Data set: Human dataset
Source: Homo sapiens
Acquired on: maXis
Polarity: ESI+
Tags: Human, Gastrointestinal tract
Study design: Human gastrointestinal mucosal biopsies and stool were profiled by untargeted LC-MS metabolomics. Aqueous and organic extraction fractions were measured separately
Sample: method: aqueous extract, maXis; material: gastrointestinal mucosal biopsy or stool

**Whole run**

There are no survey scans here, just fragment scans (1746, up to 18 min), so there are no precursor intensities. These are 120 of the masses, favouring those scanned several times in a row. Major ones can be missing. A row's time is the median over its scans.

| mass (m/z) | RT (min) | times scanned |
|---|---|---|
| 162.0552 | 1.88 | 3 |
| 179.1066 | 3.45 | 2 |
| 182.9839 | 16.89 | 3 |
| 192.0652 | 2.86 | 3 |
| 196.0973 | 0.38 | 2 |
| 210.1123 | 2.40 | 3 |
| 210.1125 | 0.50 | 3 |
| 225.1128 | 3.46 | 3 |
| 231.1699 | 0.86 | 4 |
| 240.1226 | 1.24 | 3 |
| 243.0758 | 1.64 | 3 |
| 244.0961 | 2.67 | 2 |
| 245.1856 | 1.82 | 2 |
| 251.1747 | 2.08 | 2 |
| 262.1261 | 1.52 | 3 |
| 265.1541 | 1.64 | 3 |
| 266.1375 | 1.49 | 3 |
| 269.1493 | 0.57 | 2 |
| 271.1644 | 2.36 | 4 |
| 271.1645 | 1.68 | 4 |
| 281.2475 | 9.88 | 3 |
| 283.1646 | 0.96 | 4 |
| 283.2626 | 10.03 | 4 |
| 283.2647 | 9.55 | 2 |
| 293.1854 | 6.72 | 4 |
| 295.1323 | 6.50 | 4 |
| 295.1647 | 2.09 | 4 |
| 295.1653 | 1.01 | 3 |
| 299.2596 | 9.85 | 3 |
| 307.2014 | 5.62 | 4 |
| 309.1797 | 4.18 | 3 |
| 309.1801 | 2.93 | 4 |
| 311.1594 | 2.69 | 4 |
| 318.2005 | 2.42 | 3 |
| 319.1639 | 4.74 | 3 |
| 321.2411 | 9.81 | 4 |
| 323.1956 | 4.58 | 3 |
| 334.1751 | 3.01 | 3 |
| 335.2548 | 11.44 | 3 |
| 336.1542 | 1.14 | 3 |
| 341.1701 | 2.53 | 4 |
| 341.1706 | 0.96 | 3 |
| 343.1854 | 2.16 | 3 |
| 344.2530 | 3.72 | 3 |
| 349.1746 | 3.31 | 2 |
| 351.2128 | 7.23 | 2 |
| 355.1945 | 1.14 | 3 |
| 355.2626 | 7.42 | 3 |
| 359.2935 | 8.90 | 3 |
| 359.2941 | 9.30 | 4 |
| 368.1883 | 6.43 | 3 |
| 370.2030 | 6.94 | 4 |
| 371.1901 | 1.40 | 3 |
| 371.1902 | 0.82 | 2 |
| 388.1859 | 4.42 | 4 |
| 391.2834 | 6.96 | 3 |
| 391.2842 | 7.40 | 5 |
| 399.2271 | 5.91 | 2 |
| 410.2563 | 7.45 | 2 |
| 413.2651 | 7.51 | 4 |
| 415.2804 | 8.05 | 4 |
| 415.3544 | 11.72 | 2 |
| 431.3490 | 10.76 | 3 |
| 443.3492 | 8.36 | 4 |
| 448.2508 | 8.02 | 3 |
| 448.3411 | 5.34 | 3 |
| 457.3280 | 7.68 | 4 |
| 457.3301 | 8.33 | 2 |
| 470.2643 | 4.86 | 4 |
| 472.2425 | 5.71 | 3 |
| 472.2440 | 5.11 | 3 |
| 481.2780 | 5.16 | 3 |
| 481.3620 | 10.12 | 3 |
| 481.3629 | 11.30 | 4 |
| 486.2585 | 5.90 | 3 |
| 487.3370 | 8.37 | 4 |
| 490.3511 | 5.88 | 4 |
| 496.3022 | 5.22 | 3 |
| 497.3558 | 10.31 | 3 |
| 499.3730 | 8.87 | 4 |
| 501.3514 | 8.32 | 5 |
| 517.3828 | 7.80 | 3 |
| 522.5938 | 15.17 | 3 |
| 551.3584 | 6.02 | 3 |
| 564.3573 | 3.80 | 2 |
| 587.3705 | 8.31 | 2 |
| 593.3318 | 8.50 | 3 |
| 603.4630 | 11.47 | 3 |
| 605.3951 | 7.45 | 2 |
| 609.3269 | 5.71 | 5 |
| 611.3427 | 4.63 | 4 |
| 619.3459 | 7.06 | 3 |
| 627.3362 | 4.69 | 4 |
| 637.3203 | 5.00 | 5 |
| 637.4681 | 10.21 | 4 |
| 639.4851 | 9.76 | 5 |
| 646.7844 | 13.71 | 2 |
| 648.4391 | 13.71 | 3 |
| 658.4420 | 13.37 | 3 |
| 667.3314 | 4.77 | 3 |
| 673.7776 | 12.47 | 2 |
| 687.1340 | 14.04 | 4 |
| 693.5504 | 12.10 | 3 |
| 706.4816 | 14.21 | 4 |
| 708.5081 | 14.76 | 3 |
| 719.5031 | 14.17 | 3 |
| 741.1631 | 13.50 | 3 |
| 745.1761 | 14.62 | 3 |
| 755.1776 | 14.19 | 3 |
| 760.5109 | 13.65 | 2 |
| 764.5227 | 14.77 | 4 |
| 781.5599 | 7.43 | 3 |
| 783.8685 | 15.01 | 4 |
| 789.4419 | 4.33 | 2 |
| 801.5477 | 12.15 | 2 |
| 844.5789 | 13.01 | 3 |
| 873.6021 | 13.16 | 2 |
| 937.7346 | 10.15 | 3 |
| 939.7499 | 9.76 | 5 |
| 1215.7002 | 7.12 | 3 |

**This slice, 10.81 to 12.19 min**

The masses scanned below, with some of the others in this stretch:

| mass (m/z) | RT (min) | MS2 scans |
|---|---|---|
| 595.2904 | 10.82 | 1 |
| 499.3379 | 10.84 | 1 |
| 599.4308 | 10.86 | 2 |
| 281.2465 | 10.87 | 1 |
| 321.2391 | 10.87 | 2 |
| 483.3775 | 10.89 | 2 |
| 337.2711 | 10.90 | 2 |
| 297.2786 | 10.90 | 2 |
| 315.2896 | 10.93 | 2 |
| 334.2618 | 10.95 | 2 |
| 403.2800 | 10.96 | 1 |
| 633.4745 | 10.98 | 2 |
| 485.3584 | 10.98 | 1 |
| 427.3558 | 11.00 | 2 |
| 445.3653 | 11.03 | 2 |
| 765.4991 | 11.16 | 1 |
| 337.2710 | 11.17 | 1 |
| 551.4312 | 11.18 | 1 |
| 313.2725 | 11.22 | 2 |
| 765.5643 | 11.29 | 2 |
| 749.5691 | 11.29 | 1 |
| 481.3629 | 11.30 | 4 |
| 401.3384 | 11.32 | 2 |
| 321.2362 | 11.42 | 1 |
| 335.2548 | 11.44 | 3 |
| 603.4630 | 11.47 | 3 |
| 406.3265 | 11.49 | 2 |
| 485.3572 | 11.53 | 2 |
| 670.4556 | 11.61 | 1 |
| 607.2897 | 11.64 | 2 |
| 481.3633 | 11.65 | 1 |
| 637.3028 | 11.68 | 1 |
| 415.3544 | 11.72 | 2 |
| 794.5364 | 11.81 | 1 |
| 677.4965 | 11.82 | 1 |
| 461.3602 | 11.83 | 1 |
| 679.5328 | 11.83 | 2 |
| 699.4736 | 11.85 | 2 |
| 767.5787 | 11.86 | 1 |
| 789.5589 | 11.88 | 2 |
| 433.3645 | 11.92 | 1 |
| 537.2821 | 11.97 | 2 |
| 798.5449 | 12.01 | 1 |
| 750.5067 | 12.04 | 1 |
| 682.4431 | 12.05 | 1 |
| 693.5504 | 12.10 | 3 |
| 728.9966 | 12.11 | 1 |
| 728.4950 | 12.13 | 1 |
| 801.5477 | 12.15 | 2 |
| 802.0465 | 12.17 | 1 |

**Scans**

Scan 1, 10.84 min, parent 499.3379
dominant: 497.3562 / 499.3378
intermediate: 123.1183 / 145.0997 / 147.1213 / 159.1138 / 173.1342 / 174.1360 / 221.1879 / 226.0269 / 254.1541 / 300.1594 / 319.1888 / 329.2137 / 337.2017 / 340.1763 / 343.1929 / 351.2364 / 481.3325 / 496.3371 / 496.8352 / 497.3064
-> Ion formula probably C29H48NaO5+.

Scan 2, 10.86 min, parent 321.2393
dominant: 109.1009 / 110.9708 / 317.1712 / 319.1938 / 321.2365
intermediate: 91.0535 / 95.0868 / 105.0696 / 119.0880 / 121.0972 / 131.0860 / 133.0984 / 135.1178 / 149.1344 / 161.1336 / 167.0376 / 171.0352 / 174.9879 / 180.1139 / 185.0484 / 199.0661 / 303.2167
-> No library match. No formula scored well. Fragments with one fitting formula: 121.0972 C4H13N2O2+, 109.1009 C8H13+, 105.0696 C8H9+, 91.0535 C7H7+.

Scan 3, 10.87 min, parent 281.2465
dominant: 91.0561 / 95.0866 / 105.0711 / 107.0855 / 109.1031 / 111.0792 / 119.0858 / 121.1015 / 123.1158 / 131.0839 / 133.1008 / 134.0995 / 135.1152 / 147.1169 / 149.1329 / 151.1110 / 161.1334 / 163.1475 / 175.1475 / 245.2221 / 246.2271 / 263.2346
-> Ion formula C18H33O2+; adduct and structure open. A better scan would help confirm this.

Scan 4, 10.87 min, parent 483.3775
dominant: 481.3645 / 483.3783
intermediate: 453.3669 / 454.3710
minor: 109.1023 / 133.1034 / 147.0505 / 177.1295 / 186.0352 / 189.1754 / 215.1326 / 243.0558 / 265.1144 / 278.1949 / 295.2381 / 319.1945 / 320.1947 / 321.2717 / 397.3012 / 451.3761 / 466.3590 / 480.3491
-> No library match. Candidate ion formulas, none certain: C27H51N2O5+ 0.20. Mass differences fit CH2O to 453.3669.

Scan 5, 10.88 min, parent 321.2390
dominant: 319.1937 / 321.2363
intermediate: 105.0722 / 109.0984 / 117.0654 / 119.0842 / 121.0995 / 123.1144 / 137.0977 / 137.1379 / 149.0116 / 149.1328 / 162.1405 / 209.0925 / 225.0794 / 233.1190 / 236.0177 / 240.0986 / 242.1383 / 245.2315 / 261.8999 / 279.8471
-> Ion formula probably C18H34NaO3+. Another ion of the same compound would help confirm this. Much of the strong signal is not assigned to this ion.

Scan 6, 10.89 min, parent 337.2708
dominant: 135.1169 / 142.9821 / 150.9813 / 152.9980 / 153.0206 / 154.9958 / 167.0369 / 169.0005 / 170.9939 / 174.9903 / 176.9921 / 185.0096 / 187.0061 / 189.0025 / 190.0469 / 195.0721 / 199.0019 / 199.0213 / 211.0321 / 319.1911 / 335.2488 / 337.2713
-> Ion formula C19H38NaO3+; adduct and structure open. Another ion of the same compound would help confirm this. Much of the strong signal is not assigned to this ion.

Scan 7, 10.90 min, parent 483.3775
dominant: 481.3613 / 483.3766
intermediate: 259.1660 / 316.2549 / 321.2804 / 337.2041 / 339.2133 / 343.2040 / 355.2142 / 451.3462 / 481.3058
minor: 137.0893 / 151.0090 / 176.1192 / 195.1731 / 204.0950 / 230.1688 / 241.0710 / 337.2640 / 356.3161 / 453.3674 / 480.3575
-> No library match. Candidate ion formulas, none certain: C27H51N2O5+ 0.15.

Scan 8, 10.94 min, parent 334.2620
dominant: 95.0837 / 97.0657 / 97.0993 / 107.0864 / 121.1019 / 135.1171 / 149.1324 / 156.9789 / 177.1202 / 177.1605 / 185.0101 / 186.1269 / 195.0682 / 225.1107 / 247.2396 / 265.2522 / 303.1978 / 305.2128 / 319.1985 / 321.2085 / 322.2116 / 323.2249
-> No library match. No formula scored well.

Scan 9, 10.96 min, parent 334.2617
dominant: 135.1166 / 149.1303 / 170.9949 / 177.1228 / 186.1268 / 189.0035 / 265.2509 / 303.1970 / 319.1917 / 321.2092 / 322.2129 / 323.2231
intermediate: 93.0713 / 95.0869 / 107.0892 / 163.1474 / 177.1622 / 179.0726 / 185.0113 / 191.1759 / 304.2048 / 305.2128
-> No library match. No formula scored well.

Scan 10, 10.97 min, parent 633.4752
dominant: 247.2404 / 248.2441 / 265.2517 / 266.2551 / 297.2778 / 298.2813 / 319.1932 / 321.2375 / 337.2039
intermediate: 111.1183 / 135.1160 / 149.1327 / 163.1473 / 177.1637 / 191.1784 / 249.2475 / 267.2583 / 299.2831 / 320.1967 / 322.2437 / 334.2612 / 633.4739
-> Ion formula probably C35H69O7S+.

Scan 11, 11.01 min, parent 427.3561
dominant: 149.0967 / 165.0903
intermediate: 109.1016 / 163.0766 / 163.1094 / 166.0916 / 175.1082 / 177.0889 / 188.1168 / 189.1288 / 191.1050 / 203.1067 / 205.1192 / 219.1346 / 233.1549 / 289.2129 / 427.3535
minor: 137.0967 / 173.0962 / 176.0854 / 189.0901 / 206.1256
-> Likely formula C29H46O2 ([M+H]+, ion C29H47O2+). A better scan would help confirm this. Estimated probability 0.75.
Annotated peaks: 109.1016 C8H13+; 137.0967 C9H13O+; 149.0967 C10H13O+; 165.0903 C10H13O2+; 173.0962 C12H13O+; 189.0901 C12H13O2+; 203.1067 C13H15O2+; 427.3535 C29H47O2+ (precursor)

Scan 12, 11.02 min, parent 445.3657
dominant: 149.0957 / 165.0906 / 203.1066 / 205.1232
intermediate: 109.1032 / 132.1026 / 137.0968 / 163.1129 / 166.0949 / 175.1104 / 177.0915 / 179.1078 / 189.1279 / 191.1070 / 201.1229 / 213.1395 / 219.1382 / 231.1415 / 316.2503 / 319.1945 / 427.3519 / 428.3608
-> Ion formula C29H49O3+; adduct and structure open. A better scan would help confirm this. Estimated probability 0.95.
Annotated peaks: 137.0968 C9H13O+; 149.0957 C10H13O+; 165.0906 C10H13O2+; 177.0915 C11H13O2+; 189.1279 C13H17O+; 191.1070 C12H15O2+; 203.1066 C13H15O2+; 219.1382 C14H19O2+

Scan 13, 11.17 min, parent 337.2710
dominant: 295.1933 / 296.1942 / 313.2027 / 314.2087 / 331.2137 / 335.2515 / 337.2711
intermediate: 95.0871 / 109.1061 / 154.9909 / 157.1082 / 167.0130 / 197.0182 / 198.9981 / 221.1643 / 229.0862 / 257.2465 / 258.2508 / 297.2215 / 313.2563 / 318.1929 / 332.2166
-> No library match. No formula scored well. Fragments with one fitting formula: 157.1082 C6H13N4O+.

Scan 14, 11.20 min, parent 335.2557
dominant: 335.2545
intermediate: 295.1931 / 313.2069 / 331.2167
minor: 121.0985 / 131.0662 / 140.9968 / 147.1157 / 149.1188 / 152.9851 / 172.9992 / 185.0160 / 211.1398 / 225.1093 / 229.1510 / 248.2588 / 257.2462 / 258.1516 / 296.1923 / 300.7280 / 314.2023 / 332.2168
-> Ion formula C19H36NaO3+; adduct and structure open. Another ion of the same compound would help confirm this.

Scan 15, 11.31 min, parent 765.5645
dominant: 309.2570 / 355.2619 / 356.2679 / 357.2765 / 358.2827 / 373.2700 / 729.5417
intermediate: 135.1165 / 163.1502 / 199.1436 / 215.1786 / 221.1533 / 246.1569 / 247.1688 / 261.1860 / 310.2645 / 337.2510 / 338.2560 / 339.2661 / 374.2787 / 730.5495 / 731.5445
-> Ion formula probably C48H77O7+. Estimated probability 0.51.
Annotated peaks: 135.1165 C10H15+; 215.1786 C16H23+; 221.1533 C14H21O2+; 247.1688 C16H23O2+; 309.2570 C23H33+; 337.2510 C24H33O+; 355.2619 C24H35O2+; 729.5417 C48H73O5+ (loss of 2 H2O); 730.5495 C48H74O5+•
Possible structures for C48H76O7 [M+H]+ (probability): CC(CCC(=O)OC1CCC2(C)C(CCC3C2CC(O)C2(C)C(C(C)CCC(=O)O)CCC32)C1)C1CCC2C3CCC4CC(O)CCC4(C)C3CC(=O)C12C: 0.24; none of these: 0.76

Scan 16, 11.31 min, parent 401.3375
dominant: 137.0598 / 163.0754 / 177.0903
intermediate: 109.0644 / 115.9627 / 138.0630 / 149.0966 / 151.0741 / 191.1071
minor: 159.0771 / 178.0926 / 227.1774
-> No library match. Candidate ion formulas, none certain: C22H45N2O4+ 0.21. Fragments with one fitting formula: 137.0598 C8H9O2+, 109.0644 C7H9O+.

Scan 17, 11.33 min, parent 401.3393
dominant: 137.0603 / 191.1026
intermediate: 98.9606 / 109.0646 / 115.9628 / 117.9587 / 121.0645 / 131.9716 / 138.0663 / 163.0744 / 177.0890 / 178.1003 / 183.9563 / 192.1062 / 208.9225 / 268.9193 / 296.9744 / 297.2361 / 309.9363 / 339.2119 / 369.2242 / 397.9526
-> Ion formula C27H45O2+; adduct and structure open. Estimated probability 0.92. Class: Prenol lipids. A better scan would help confirm this.
Annotated peaks: 109.0646 C7H9O+; 121.0645 C8H9O+; 137.0603 C8H9O2+; 163.0744 C10H11O2+
Possible structures for C27H44O2 [M+H]+ (probability): CC(=CCCC1(C)CCc2cc(O)cc(C)c2O1)CCCC(C)CCCC(C)C: 0.28; none of these: 0.72

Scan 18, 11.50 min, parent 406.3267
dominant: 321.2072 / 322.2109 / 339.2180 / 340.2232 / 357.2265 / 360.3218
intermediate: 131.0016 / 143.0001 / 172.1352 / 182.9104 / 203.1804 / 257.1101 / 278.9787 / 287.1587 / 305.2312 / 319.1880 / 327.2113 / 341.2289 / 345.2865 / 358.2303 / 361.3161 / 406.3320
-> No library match. No formula scored well. Mass differences fit CH2O2 to 360.3218.

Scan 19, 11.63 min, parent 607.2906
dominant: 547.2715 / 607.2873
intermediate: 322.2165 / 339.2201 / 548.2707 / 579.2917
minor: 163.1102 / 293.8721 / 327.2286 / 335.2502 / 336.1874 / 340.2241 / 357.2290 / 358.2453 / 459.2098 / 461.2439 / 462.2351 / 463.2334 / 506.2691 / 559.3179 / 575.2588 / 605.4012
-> Ion formula probably C36H39N4O5+. A better scan would help confirm this.

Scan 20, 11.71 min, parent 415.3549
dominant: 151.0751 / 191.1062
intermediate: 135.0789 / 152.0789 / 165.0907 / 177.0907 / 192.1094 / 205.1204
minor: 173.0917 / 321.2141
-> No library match. Candidate ion formulas, none certain: C28H47O2+ 0.43.

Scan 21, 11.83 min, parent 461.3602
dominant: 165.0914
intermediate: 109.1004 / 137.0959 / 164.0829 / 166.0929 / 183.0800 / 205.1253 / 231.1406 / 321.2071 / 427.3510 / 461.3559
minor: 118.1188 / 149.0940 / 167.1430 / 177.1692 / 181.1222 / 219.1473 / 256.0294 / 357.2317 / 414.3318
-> Likely formula C29H48O4 ([M+H]+, ion C29H49O4+). Estimated probability 0.80.
Annotated peaks: 109.1004 C8H13+; 137.0959 C9H13O+; 165.0914 C10H13O2+; 167.1430 C11H19O+; 181.1222 C11H17O2+; 183.0800 C13H11O+
Possible structures (probability): 13'-carboxy-alpha-tocopherol, Cc1c(C)c2c(c(C)c1O)CCC(C)(CCCC(C)CCCC(C)CCCC(C)C(=O)O)O2 as [M+H]+: 0.48; Cc1c(C)c2c(c(C)c1O)CCC(C)(CCCC(C)CCCC(C)(O)CCC(O)C(C)(C)O)O2 as [M+H-H2O]+: 0.04; none of these: 0.48

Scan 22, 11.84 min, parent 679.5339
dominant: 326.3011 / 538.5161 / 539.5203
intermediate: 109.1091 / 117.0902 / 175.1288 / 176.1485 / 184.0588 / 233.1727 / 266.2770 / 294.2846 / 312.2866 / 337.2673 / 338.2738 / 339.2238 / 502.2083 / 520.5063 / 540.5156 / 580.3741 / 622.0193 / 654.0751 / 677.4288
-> Ion formula C36H76N2O7P+; adduct and structure open. A better scan would help confirm this.

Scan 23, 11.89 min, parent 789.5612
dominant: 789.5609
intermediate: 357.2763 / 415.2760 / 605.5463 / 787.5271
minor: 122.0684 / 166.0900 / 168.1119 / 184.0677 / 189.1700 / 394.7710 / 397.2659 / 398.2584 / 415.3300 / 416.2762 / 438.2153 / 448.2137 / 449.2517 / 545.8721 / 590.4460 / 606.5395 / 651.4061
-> Ion formula C48H78NaO7+; adduct and structure open. Another ion of the same compound would help confirm this.

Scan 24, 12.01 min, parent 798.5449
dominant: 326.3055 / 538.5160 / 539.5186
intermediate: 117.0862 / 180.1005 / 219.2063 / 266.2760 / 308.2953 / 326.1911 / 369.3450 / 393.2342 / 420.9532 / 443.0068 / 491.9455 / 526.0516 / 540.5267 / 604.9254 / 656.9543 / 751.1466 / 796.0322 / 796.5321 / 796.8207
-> Ion formula probably C40H81NO12P+.

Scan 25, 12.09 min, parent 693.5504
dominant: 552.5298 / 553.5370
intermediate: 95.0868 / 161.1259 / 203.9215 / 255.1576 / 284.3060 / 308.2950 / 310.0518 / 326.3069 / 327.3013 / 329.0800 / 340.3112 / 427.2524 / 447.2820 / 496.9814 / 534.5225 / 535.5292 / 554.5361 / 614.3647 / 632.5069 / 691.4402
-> Ion formula probably C37H78N2O7P+. A better scan would help confirm this.

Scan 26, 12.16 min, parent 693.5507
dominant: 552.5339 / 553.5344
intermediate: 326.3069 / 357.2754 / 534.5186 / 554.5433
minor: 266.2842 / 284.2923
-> Probably PE-Cer 35:0;O3, C37H77N2O7P, as [M+H]+. Estimated probability 0.89.
Annotated peaks: 266.2842 C18H36N+; 357.2754 C19H37N2O4+; 552.5339 C35H70NO3+ (loss of C2H8NO4P)

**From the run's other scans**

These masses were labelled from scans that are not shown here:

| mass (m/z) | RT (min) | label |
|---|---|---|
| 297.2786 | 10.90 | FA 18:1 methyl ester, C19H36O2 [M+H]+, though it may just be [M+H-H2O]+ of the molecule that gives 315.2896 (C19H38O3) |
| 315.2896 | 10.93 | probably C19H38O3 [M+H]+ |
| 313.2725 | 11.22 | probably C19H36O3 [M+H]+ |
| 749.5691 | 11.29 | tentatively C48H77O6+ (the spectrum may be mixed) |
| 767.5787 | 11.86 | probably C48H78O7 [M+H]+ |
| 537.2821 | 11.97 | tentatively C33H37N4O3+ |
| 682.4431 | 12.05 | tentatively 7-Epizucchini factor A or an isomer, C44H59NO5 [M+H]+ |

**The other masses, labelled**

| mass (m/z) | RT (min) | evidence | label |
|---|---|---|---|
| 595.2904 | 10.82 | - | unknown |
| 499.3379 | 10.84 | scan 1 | tentatively C29H48NaO5+ |
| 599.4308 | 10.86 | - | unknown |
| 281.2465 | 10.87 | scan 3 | probably C18H33O2+ |
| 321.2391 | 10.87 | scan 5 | tentatively C18H34NaO3+ (the spectrum may be mixed) |
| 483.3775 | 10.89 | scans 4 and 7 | unknown |
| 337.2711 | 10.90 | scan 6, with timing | probably [M+Na]+ of the molecule that gives 315.2896 (C19H38O3) |
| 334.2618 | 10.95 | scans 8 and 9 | unknown |
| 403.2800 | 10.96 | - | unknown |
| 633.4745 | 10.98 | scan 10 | tentatively C35H69O7S+ |
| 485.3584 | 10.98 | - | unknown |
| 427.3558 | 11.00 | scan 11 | probably C29H46O2 [M+H]+ |
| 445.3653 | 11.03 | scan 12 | probably C29H49O3+ |
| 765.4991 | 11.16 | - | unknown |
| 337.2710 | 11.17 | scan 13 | unknown |
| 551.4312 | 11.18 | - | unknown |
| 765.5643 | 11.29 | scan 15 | tentatively C48H77O7+ |
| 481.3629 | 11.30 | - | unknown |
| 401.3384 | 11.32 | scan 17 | probably C27H45O2+ |
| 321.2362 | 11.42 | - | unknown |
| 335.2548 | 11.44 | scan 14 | probably C19H36NaO3+ |
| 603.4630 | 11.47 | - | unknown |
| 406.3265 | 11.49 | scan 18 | unknown |
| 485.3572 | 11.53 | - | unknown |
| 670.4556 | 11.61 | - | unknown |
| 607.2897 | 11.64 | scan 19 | tentatively C36H39N4O5+ |
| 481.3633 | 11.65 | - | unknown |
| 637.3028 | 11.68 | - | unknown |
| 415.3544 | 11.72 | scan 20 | unknown |
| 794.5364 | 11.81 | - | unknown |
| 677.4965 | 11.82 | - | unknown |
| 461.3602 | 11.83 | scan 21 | probably C29H48O4 [M+H]+ |
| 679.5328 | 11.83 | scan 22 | probably C36H76N2O7P+ |
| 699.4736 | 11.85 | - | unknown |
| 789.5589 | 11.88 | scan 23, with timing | probably [M+Na]+ of the molecule that gives 767.5787 (C48H78O7) |
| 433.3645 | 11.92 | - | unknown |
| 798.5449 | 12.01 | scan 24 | tentatively C40H81NO12P+ |
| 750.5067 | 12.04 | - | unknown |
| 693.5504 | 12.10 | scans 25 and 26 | likely PE-Cer 35:0;O3, C37H77N2O7P [M+H]+ |
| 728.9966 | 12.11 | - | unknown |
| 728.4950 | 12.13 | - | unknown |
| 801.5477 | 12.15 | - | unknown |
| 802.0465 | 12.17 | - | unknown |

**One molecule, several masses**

- At 10.93 min, 2 masses probably come from one molecule, C19H38O3: 315.2896 [M+H]+ and 337.2711 [M+Na]+.
- At 11.86 min, 2 masses probably come from one molecule, C48H78O7: 767.5787 [M+H]+ and 789.5589 [M+Na]+.